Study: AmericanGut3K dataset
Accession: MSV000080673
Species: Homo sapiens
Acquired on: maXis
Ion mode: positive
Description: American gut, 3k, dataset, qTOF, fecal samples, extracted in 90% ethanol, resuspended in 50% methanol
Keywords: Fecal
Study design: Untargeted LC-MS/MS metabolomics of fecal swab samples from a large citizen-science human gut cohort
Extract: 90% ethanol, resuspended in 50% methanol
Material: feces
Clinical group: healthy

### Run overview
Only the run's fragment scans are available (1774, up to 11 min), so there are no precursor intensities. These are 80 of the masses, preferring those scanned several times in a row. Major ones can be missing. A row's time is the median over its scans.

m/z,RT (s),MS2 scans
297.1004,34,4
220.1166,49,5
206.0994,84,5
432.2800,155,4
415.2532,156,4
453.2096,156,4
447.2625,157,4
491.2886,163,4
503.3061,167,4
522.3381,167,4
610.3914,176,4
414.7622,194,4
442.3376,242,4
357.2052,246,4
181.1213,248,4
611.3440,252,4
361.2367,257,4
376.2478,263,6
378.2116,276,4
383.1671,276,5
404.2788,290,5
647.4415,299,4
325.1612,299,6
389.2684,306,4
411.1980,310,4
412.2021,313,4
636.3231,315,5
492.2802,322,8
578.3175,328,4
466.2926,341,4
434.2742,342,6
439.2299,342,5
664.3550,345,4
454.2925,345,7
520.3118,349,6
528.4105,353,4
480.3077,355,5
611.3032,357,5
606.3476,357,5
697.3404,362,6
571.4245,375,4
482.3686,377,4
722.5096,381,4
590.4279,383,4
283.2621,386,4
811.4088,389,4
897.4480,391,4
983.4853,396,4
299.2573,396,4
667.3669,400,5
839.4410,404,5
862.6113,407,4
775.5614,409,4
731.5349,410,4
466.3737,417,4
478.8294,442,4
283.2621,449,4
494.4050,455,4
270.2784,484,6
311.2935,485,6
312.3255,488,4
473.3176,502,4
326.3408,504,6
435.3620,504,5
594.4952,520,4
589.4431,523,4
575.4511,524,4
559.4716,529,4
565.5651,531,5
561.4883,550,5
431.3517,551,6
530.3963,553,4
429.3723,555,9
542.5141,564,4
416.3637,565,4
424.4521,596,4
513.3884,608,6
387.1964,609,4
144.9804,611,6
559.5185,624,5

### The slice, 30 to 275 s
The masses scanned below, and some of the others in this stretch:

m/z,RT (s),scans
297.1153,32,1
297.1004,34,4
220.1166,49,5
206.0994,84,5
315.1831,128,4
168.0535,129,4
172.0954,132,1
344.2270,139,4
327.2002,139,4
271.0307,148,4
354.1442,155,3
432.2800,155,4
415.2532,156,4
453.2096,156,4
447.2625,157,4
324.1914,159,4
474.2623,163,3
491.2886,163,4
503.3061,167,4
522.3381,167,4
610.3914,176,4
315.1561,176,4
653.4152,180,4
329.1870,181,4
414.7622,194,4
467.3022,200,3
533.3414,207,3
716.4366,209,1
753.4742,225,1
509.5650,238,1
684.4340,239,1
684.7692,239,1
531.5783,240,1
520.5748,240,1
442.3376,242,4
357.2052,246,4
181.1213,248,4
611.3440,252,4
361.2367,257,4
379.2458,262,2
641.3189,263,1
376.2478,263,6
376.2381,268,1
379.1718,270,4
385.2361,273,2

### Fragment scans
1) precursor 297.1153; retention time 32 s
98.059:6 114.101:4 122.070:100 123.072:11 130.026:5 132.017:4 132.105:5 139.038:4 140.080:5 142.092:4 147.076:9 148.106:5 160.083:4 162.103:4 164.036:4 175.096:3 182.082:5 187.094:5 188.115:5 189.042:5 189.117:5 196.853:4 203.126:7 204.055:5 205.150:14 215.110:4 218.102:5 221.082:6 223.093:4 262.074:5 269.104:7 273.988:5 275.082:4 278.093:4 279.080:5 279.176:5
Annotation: Small ions: 147.076 C5H11N2O3+, 122.070 C6H8N3+.

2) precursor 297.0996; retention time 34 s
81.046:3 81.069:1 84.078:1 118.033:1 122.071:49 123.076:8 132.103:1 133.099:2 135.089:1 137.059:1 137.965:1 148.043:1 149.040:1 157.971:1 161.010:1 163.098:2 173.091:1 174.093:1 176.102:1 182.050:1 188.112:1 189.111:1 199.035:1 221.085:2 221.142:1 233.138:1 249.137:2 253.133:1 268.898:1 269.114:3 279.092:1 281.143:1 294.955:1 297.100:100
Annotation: Tentative composition C12H17N4O3S+. This scan alone may not settle the call. (p = 0.69).
Peaks: 81.046 C4H5N2+; 122.071 C6H8N3+ (loss of C6H9NO3S); 297.100 C12H17N4O3S+ precursor

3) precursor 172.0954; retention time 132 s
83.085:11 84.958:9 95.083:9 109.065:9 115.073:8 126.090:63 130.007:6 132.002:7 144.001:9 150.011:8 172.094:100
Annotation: Neutral losses: CH2O2 to 126.090. Small ions: 109.065 C7H9O+, 83.085 C6H11+.

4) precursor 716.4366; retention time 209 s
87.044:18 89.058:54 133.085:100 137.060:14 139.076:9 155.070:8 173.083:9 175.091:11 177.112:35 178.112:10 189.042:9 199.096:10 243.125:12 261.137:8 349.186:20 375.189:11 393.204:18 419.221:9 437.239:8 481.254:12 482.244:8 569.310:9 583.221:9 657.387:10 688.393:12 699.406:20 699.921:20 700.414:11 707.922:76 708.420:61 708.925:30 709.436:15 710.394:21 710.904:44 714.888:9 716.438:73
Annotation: Neutral losses: NH3 to 699.406. Small ions: 155.070 C8H11O3+, 87.044 C4H7O2+.

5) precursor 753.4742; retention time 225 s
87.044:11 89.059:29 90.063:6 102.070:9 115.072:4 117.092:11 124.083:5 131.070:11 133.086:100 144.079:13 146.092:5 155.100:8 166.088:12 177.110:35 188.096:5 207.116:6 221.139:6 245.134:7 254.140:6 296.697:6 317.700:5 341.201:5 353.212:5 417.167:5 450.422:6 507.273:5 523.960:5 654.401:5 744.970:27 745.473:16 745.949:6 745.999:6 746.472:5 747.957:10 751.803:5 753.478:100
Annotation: Small ions: 133.086 C6H13O3+, 117.092 C6H13O2+, 89.059 C4H9O2+, 87.044 C4H7O2+. Often a marker: 133.086 (polyethylene glycol unit), 89.059 (polyethylene glycol unit); isomers are possible.

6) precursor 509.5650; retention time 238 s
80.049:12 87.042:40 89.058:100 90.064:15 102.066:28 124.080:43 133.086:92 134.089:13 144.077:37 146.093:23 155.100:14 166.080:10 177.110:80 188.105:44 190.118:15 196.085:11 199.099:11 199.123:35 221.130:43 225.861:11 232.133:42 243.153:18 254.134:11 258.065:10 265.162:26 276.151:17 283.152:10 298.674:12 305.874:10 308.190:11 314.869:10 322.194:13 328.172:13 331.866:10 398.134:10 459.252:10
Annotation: Small ions: 133.086 C6H13O3+, 80.049 C5H6N+. Often a marker: 133.086 (polyethylene glycol unit); isomers are possible.

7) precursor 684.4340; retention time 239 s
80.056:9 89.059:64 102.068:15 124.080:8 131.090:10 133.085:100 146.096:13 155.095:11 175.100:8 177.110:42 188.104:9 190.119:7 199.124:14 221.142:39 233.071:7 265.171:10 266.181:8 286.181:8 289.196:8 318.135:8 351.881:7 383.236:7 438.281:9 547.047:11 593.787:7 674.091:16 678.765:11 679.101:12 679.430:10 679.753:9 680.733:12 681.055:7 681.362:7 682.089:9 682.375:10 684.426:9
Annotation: Small ions: 146.096 C10H12N+, 89.059 C4H9O2+. Often a marker: 89.059 (polyethylene glycol unit); isomers are possible.

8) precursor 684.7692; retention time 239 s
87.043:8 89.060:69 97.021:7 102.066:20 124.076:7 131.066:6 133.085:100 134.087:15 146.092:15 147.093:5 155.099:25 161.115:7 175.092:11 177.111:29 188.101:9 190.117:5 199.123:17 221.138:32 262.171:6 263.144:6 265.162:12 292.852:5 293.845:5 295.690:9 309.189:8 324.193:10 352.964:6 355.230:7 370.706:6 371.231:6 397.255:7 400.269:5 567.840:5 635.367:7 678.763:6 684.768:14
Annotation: Small ions: 89.060 C4H9O2+, 87.043 C4H7O2+. Often a marker: 89.060 (polyethylene glycol unit); isomers are possible.

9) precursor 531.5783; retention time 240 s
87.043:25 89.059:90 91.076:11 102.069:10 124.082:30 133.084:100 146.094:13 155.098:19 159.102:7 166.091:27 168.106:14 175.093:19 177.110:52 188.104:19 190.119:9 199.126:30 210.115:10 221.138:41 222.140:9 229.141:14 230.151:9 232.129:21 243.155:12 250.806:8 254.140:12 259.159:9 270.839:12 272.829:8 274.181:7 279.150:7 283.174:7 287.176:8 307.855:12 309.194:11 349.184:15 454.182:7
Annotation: Small ions: 159.102 C8H15O3+, 91.076 C4H11O2+, 89.059 C4H9O2+, 87.043 C4H7O2+. Often a marker: 89.059 (polyethylene glycol unit); isomers are possible.

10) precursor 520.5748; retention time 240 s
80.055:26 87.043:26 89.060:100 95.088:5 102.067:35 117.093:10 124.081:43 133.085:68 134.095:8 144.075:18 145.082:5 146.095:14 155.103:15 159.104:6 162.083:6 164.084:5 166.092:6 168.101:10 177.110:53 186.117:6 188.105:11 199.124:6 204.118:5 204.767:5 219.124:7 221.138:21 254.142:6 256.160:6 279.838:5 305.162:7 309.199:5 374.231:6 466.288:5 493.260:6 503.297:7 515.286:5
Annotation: Small ions: 89.060 C4H9O2+, 87.043 C4H7O2+. Often a marker: 89.060 (polyethylene glycol unit); isomers are possible.

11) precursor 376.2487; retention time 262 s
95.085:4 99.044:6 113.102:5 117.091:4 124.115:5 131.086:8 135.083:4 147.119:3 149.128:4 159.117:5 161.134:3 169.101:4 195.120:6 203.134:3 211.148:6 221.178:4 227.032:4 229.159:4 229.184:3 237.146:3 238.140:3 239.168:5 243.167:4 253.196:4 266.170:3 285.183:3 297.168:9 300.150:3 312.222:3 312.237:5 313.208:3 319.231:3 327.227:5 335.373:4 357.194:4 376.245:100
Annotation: Tentative composition C22H34NO4+.

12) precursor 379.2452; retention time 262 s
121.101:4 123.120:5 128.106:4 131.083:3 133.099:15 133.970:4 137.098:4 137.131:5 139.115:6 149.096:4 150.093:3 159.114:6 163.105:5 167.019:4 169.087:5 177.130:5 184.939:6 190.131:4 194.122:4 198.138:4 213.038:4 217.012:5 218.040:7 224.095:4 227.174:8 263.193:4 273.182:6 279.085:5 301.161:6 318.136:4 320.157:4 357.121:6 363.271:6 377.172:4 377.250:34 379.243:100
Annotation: Small ions: 149.096 C10H13O+, 121.101 C9H13+.

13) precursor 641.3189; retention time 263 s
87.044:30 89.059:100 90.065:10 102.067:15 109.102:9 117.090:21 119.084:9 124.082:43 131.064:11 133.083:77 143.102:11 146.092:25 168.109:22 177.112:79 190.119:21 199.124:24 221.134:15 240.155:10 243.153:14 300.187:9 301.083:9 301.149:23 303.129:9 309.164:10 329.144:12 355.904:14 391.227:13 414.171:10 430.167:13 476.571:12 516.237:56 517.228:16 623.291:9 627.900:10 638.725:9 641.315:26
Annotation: Small ions: 146.092 C5H12N3O2+, 119.084 C9H11+, 109.102 C8H13+, 89.059 C4H9O2+, 87.044 C4H7O2+. Often a marker: 89.059 (polyethylene glycol unit); isomers are possible.

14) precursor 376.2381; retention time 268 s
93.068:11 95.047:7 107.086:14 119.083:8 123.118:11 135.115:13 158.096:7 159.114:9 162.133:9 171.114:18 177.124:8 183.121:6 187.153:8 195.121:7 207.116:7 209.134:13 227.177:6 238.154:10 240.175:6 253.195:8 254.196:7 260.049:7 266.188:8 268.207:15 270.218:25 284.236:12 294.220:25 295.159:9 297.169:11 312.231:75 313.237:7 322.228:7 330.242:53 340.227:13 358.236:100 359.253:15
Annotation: Small ions: 158.096 C11H12N+, 107.086 C8H11+.

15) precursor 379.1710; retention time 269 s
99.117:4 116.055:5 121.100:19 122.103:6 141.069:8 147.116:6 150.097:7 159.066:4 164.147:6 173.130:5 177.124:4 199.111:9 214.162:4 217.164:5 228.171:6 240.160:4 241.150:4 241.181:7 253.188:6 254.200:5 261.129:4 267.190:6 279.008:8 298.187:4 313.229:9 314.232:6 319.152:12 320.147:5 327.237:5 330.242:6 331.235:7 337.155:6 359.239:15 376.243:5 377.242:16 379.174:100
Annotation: Tentative composition C18H28NaO7+. This scan alone may not settle the call.

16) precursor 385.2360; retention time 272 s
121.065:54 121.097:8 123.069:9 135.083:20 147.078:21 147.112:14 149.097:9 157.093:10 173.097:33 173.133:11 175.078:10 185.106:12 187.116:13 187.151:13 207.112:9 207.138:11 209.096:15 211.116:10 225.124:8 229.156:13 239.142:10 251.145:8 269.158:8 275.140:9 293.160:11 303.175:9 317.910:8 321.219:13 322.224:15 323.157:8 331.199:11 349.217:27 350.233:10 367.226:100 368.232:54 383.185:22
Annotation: Tentative composition C24H33O4+. (p = 0.83). Likely class: Steroids and steroid derivatives.
Peaks: 121.065 C8H9O+; 173.097 C12H13O+; 173.133 C13H17+; 207.138 C13H19O2+ (loss of C11H14O2); 209.096 C15H13O+ (loss of C9H20O3); 239.142 C17H19O+ (loss of C7H14O3); 303.175 C22H23O+; 321.219 C23H29O+ (loss of CH2O2 + H2O); 349.217 C24H29O2+ (loss of 2 H2O); 367.226 C24H31O3+ (loss of H2O); 368.232 C24H32O3+•

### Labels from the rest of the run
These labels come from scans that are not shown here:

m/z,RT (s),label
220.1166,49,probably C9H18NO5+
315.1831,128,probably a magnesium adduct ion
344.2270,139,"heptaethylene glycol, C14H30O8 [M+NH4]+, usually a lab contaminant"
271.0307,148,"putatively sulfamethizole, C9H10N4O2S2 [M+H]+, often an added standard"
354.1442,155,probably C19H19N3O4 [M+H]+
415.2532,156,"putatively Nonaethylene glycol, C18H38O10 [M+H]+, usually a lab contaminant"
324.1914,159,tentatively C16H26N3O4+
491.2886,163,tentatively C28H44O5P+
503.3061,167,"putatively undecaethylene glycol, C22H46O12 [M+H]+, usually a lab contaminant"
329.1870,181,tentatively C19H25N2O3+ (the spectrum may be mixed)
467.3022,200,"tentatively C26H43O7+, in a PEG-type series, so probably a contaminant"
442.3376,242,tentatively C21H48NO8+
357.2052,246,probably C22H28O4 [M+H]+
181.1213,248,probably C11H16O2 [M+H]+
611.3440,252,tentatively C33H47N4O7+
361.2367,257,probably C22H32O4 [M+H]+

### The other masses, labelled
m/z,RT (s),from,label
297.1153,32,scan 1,not assigned
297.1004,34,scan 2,tentatively C12H17N4O3S+
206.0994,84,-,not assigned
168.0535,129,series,"likely an ethoxylated polymer, in a series 44.026 Da apart in neutral mass"
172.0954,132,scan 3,not assigned
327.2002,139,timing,"probably [M+H]+ of the molecule that gives 344.2270 (heptaethylene glycol), usually a lab contaminant"
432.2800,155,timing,"probably [M+NH4]+ of the molecule that gives 415.2532 (putatively Nonaethylene glycol), usually a lab contaminant"
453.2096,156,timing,"probably [M+K]+ of the molecule that gives 415.2532 (putatively Nonaethylene glycol), usually a lab contaminant"
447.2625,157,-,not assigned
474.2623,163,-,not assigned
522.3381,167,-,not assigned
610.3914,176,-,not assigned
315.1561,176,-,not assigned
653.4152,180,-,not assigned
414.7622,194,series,"likely an ethoxylated polymer, in a series 44.026 Da apart in neutral mass"
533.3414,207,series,"likely an ethoxylated polymer, in a series 44.026 Da apart in neutral mass"
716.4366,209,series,"likely an ethoxylated polymer, in a series 44.026 Da apart in neutral mass"
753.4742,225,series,"likely an ethoxylated polymer, in a series 44.026 Da apart in neutral mass"
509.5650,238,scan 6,not assigned
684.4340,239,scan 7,not assigned
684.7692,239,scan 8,not assigned
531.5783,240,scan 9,not assigned
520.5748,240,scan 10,not assigned
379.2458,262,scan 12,not assigned
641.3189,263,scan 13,not assigned
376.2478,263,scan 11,tentatively C22H34NO4+
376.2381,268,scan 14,not assigned
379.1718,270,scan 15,tentatively C18H28NaO7+
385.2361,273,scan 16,tentatively C24H33O4+

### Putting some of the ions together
- At 139 s, 2 masses probably come from one molecule, heptaethylene glycol (C14H30O8), usually a lab contaminant: 344.2270 [M+NH4]+ and 327.2002 [M+H]+.
- At 156 s, 3 masses probably come from one molecule, putatively Nonaethylene glycol (C18H38O10), usually a lab contaminant: 415.2532 [M+H]+, 432.2800 [M+NH4]+ and 453.2096 [M+K]+.